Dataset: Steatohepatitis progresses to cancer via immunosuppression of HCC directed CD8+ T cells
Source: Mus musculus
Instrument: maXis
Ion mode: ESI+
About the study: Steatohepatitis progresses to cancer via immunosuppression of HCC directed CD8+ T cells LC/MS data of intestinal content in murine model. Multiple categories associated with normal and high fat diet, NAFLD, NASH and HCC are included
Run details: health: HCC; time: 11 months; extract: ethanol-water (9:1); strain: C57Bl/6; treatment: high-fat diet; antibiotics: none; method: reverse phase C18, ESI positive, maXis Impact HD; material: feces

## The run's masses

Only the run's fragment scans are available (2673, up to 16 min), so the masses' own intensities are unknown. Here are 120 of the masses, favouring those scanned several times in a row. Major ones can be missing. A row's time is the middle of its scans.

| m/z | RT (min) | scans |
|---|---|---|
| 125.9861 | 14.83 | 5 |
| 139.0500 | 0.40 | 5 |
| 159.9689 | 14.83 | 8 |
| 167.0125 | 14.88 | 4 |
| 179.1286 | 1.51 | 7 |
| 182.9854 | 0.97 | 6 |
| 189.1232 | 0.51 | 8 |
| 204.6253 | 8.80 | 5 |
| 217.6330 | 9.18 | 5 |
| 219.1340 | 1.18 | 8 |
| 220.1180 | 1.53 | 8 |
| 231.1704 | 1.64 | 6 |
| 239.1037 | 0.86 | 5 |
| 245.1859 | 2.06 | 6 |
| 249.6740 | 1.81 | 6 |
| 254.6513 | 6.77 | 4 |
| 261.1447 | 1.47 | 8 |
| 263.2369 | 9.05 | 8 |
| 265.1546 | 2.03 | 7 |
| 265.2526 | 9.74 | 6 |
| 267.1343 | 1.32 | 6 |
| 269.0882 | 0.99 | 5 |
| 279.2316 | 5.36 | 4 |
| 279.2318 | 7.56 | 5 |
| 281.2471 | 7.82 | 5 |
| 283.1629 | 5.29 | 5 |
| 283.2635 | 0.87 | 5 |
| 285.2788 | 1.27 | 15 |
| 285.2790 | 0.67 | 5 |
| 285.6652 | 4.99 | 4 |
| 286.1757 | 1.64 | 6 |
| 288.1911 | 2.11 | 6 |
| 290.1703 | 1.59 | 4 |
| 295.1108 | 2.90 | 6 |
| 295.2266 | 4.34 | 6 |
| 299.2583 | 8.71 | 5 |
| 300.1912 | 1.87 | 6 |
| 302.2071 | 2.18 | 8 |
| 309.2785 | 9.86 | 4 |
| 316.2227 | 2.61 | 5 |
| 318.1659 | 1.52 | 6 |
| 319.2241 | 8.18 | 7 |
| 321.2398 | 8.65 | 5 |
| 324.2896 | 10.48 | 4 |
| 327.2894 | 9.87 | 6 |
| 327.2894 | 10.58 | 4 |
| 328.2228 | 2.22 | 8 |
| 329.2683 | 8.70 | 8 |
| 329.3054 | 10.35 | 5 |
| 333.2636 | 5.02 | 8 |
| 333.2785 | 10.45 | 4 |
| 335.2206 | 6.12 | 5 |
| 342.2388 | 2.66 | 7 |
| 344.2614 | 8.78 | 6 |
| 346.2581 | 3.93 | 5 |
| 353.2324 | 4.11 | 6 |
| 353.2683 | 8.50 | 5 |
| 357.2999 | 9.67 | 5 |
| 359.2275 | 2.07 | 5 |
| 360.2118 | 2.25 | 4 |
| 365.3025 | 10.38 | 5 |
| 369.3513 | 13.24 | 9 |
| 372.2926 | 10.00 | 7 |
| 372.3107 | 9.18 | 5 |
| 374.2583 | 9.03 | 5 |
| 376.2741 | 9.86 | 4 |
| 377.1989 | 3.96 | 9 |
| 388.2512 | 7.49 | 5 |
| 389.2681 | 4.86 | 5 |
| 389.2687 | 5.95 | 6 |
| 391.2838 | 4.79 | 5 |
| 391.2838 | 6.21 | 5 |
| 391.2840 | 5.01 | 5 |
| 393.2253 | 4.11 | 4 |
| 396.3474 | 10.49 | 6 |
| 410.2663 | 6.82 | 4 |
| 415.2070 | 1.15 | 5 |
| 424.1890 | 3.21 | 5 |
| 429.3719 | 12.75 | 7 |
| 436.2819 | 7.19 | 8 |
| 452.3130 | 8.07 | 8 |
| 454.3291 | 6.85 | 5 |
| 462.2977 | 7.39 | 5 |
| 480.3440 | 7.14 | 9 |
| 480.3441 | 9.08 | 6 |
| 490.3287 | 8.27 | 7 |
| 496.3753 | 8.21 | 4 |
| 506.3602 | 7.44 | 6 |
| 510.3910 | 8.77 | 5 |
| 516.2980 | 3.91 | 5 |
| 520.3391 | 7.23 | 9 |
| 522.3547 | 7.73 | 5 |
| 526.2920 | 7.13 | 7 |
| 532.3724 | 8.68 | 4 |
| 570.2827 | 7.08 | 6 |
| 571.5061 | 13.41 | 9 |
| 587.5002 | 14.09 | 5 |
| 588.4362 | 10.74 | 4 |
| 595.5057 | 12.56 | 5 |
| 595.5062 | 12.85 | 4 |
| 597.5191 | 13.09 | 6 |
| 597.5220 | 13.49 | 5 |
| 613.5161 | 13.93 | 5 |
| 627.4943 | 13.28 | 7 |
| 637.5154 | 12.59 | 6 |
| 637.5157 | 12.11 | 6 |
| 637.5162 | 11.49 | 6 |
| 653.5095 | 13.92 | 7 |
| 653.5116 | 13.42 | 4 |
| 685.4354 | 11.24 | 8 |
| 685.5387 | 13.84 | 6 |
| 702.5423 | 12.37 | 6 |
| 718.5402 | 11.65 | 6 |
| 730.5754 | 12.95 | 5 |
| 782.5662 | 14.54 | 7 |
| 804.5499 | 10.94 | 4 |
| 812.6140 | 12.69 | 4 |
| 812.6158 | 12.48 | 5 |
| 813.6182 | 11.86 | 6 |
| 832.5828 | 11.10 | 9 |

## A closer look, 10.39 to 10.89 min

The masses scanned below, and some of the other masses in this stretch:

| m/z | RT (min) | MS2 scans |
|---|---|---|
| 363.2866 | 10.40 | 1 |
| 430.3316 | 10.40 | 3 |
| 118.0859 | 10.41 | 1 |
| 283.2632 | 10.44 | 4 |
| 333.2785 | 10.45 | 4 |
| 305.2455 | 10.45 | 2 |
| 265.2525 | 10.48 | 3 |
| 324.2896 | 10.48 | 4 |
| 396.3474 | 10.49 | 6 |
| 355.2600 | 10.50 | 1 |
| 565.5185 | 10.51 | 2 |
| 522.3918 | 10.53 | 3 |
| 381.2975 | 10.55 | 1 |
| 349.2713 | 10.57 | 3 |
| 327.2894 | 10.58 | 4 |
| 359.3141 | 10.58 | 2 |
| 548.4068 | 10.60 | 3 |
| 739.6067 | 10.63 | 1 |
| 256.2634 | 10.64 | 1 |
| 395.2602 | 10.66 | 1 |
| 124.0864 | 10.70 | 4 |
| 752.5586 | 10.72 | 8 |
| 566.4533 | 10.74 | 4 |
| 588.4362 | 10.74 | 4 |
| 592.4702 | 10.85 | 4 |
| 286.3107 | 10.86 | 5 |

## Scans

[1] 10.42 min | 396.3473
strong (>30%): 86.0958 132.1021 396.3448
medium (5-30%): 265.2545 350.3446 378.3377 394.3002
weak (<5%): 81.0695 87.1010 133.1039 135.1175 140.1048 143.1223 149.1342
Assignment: A weak lead: FA 18:1 amide of leucine, C24H45NO3, [M+H]+. A better scan would help confirm this.
Annotated peaks:
  86.0958 = C5H12N+
  132.1021 = C6H14NO2+
  135.1175 = C10H15+
  378.3377 = C24H44NO2+
  396.3448 = precursor

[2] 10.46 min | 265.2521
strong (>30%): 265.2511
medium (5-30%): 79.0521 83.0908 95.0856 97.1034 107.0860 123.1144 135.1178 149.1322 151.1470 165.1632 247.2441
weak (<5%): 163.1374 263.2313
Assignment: Likely formula C18H32O ([M+H]+, ion C18H33O+).

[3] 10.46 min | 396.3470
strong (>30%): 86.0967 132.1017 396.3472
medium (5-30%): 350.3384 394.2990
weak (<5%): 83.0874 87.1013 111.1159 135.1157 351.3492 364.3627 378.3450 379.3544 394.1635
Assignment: Likely formula C24H45NO3 ([M+H]+, ion C24H46NO3+). Likely class: Carboxylic acids and derivatives. A better scan would help confirm this.
Annotated peaks:
  86.0967 = C5H12N+
  111.1159 = C8H15+
  132.1017 = C6H14NO2+
  396.3472 = precursor

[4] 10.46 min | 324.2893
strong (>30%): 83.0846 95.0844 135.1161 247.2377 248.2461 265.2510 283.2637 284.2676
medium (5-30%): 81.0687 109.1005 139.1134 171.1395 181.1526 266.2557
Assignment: The ion is C20H38NO2+. A better scan would help confirm this.

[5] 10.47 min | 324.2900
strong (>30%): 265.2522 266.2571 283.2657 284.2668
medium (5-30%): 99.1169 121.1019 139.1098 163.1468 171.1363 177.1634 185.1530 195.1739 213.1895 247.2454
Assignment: Ion formula probably C20H38NO2+. A better scan would help confirm this.

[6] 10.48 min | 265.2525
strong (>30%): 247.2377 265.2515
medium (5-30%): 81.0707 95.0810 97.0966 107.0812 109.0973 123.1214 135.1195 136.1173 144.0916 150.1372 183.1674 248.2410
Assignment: The ion is C18H33O+. A better scan would help confirm this.

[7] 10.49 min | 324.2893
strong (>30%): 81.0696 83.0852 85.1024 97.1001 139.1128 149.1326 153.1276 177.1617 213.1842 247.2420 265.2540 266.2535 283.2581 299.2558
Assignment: The ion is C20H38NO2+. A better scan would help confirm this.

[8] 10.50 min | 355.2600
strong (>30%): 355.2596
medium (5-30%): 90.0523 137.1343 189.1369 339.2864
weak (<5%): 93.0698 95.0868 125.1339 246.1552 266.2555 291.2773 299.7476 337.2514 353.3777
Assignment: Ion formula probably C22H36NaO2+. This ion alone may not settle the call.

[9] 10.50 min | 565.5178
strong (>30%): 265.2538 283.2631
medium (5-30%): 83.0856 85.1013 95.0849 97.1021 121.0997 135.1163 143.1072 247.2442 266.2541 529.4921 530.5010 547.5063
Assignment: The ion is C36H69O4+. A better scan would help confirm this.

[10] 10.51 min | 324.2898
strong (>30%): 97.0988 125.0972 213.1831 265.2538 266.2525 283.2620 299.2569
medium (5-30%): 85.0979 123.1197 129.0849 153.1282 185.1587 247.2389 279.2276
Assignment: The ion is C20H38NO2+. A better scan would help confirm this. Some main peaks are unassigned, so the spectrum may be mixed.

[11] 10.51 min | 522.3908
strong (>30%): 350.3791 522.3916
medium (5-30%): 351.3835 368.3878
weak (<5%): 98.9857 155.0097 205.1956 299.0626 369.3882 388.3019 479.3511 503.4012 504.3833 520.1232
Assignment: A weak lead: LPE O-22:1, C27H56NO6P, [M+H]+.
Annotated peaks:
  155.0097 = C3H8O5P+
  350.3791 = C24H48N+
  368.3878 = C24H50NO+
  522.3916 = precursor

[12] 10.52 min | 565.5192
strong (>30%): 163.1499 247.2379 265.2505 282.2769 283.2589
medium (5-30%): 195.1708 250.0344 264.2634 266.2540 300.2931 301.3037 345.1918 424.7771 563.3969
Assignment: Ion formula probably C36H69O4+. Some main peaks are unassigned, so the spectrum may be mixed.

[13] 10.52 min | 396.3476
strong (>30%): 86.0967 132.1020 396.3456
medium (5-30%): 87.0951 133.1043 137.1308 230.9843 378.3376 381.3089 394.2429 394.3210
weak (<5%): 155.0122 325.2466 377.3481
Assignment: A weak lead: FA 18:1 amide of leucine, C24H45NO3, [M+H]+. A better scan would help confirm this.
Annotated peaks:
  86.0967 = C5H12N+
  132.1020 = C6H14NO2+
  378.3376 = C24H44NO2+
  396.3456 = precursor

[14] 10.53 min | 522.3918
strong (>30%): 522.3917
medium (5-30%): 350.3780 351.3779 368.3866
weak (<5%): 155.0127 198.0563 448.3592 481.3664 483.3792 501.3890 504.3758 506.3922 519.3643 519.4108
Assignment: Probably LPE O-22:1, C27H56NO6P, as [M+H]+.

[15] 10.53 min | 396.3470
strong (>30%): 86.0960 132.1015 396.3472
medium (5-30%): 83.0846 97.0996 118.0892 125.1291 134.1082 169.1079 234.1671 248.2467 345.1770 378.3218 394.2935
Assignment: Probably FA 18:1 amide of leucine, C24H45NO3, as [M+H]+.
Annotated peaks:
  83.0846 = C6H11+
  86.0960 = C5H12N+
  132.1015 = C6H14NO2+
  396.3472 = precursor

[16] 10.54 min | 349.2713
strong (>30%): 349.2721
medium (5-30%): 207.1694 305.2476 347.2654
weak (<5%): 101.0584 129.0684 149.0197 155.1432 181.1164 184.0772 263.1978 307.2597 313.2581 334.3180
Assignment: Neutral losses: C2H2O to 307.2597. Small ions: 155.1432 C10H19O+.

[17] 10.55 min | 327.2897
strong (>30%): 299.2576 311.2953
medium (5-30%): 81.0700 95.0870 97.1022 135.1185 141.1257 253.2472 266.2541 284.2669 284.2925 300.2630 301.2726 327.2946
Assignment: Ion formula probably C20H39O3+. A better scan would help confirm this.

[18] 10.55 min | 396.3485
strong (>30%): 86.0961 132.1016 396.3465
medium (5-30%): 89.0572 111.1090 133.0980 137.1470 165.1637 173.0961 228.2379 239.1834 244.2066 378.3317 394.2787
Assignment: A weak lead: FA 18:1 amide of leucine, C24H45NO3, [M+H]+. A better scan would help confirm this.
Annotated peaks:
  86.0961 = C5H12N+
  132.1016 = C6H14NO2+
  165.1637 = C12H21+
  173.0961 = C12H13O+
  396.3465 = precursor

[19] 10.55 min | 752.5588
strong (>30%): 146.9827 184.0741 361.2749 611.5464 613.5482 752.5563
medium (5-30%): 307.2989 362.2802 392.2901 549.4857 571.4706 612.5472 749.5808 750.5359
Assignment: Ion formula probably C43H79NO7P+. Likely class: Glycerophospholipids.
Annotated peaks:
  184.0741 = C5H15NO4P+
  307.2989 = C21H39O+
  392.2901 = C24H40O4+•
  549.4857 = C35H65O4+
  571.4706 = C37H63O4+
  612.5472 = C37H75NO3P+
  752.5563 = precursor

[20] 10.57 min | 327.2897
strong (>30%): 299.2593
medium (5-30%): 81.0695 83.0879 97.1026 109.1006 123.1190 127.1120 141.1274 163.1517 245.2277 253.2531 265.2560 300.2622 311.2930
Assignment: Ion formula probably C20H39O3+.

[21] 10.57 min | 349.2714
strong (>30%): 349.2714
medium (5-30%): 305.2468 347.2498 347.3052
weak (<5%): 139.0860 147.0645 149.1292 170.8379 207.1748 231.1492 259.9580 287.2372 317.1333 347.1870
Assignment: Ion formula probably C20H38NaO3+. This ion alone may not settle the call.

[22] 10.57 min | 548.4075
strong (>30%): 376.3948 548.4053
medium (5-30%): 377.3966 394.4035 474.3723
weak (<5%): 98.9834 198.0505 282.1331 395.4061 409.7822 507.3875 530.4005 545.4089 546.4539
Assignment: Probably LPE O-24:2, C29H58NO6P, as [M+H]+.
Annotated peaks:
  98.9834 = H4O4P+
  376.3948 = C26H50N+
  394.4035 = C26H52NO+
  548.4053 = precursor

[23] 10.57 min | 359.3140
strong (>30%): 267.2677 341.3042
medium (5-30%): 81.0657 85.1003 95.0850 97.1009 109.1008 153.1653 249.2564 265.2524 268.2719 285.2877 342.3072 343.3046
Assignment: The ion is C21H43O4+.
Annotated peaks:
  85.1003 = C6H13+
  95.0850 = C7H11+
  97.1009 = C7H13+
  109.1008 = C8H13+
  249.2564 = C18H33+
  265.2524 = C18H33O+
  267.2677 = C18H35O+
  341.3042 = C21H41O3+

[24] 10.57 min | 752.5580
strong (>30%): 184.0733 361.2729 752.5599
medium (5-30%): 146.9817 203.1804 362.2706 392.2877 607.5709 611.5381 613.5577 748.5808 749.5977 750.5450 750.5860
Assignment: Ion formula probably C43H79NO7P+.

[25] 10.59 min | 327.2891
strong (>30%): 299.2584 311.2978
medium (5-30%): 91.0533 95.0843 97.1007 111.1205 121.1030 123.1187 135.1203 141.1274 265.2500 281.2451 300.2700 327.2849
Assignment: Ion formula probably C20H39O3+.

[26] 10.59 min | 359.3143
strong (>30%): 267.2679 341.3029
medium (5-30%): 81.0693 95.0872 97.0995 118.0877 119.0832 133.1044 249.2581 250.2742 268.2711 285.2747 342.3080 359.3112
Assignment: The ion is C21H43O4+. A better scan would help confirm this.

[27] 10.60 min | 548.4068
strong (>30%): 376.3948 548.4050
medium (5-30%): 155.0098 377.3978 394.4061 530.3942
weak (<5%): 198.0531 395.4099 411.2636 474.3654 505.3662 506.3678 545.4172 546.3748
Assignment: Probably LPE O-24:2, C29H58NO6P, as [M+H]+.
Annotated peaks:
  155.0098 = C3H8O5P+
  198.0531 = C5H13NO5P+
  376.3948 = C26H50N+
  505.3662 = C27H54O6P+
  530.3942 = C29H57NO5P+
  548.4050 = precursor

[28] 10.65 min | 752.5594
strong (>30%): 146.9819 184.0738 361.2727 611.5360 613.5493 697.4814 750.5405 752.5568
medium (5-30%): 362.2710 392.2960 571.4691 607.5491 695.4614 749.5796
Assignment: The ion is C43H79NO7P+.

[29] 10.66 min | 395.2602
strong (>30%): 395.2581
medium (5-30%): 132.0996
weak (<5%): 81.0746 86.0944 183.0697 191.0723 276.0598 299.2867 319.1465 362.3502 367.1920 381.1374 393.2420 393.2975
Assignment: No confident match or formula.

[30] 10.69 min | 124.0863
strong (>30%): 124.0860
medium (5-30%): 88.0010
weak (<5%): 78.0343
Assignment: The ion is C6H10N3+. A better scan would help confirm this.

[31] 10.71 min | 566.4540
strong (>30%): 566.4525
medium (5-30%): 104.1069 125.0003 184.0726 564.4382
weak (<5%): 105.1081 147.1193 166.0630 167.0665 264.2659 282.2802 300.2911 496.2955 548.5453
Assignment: Likely formula C30H64NO6P ([M+H]+, ion C30H65NO6P+). Likely class: Glycerophospholipids.
Annotated peaks:
  104.1069 = C5H14NO+
  125.0003 = C2H6O4P+
  166.0630 = C5H13NO3P+
  184.0726 = C5H15NO4P+
  566.4525 = precursor

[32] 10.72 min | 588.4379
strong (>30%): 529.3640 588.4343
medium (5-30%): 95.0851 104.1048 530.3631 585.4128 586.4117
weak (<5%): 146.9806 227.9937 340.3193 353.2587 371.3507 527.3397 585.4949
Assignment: Comes out with scan 31, and together they fit one molecule, C30H64NO6P, as [M+H]+ there and [M+Na]+ here. The ion is then C30H64NNaO6P+.

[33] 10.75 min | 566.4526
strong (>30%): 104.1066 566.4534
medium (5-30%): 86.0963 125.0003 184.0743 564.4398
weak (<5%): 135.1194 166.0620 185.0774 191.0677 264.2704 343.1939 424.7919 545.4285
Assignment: A weak lead: LPC O-22:0, C30H64NO6P, [M+H]+. A better scan would help confirm this.
Annotated peaks:
  86.0963 = C5H12N+
  104.1066 = C5H14NO+
  125.0003 = C2H6O4P+
  166.0620 = C5H13NO3P+
  566.4534 = precursor

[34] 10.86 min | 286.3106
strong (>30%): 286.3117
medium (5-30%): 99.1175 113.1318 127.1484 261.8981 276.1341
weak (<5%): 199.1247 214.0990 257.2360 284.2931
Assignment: The ion is C18H40NO+.
Annotated peaks:
  99.1175 = C7H15+
  113.1318 = C8H17+
  127.1484 = C9H19+
  286.3117 = precursor

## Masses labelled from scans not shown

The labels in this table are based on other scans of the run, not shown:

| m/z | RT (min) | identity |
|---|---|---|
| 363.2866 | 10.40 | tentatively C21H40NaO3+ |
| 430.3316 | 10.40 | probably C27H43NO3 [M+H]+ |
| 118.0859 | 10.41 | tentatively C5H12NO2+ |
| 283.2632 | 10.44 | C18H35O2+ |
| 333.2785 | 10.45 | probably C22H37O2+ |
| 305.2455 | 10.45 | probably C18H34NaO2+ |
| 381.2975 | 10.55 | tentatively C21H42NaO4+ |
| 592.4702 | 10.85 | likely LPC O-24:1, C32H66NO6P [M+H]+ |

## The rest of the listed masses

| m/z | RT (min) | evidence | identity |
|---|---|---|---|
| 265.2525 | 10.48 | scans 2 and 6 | probably C18H32O [M+H]+ |
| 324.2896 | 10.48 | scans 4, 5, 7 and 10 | probably C20H38NO2+ |
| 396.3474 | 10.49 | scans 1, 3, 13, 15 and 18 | likely FA 18:1 amide of leucine, C24H45NO3 [M+H]+ |
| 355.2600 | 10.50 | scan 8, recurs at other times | tentatively C22H36NaO2+ (perhaps background, or a peak's tail) |
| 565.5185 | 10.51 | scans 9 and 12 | probably C36H69O4+ |
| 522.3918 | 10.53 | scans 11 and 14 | likely LPE O-22:1, C27H56NO6P [M+H]+ |
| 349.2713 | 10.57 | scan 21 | tentatively C20H38NaO3+ |
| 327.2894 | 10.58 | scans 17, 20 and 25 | tentatively C20H39O3+ |
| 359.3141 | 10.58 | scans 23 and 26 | C21H43O4+ |
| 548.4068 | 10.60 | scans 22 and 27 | likely LPE O-24:2, C29H58NO6P [M+H]+ |
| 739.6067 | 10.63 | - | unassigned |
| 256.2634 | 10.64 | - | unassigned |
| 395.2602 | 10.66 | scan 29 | unassigned |
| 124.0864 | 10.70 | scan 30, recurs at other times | probably C6H10N3+ (perhaps background, or a peak's tail) |
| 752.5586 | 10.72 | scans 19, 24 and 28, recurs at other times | tentatively C43H79NO7P+ (perhaps background, or a peak's tail) |
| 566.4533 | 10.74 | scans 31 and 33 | tentatively LPC O-22:0, C30H64NO6P [M+H]+ |
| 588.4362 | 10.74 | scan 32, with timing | probably [M+Na]+ of the molecule that gives 566.4533 (tentatively LPC O-22:0) |
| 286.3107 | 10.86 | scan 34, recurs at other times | C18H40NO+ (perhaps background, or a peak's tail) |

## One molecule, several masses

- At 10.74 min, 2 masses probably come from one molecule, tentatively LPC O-22:0 (C30H64NO6P): 566.4533 [M+H]+ and 588.4362 [M+Na]+.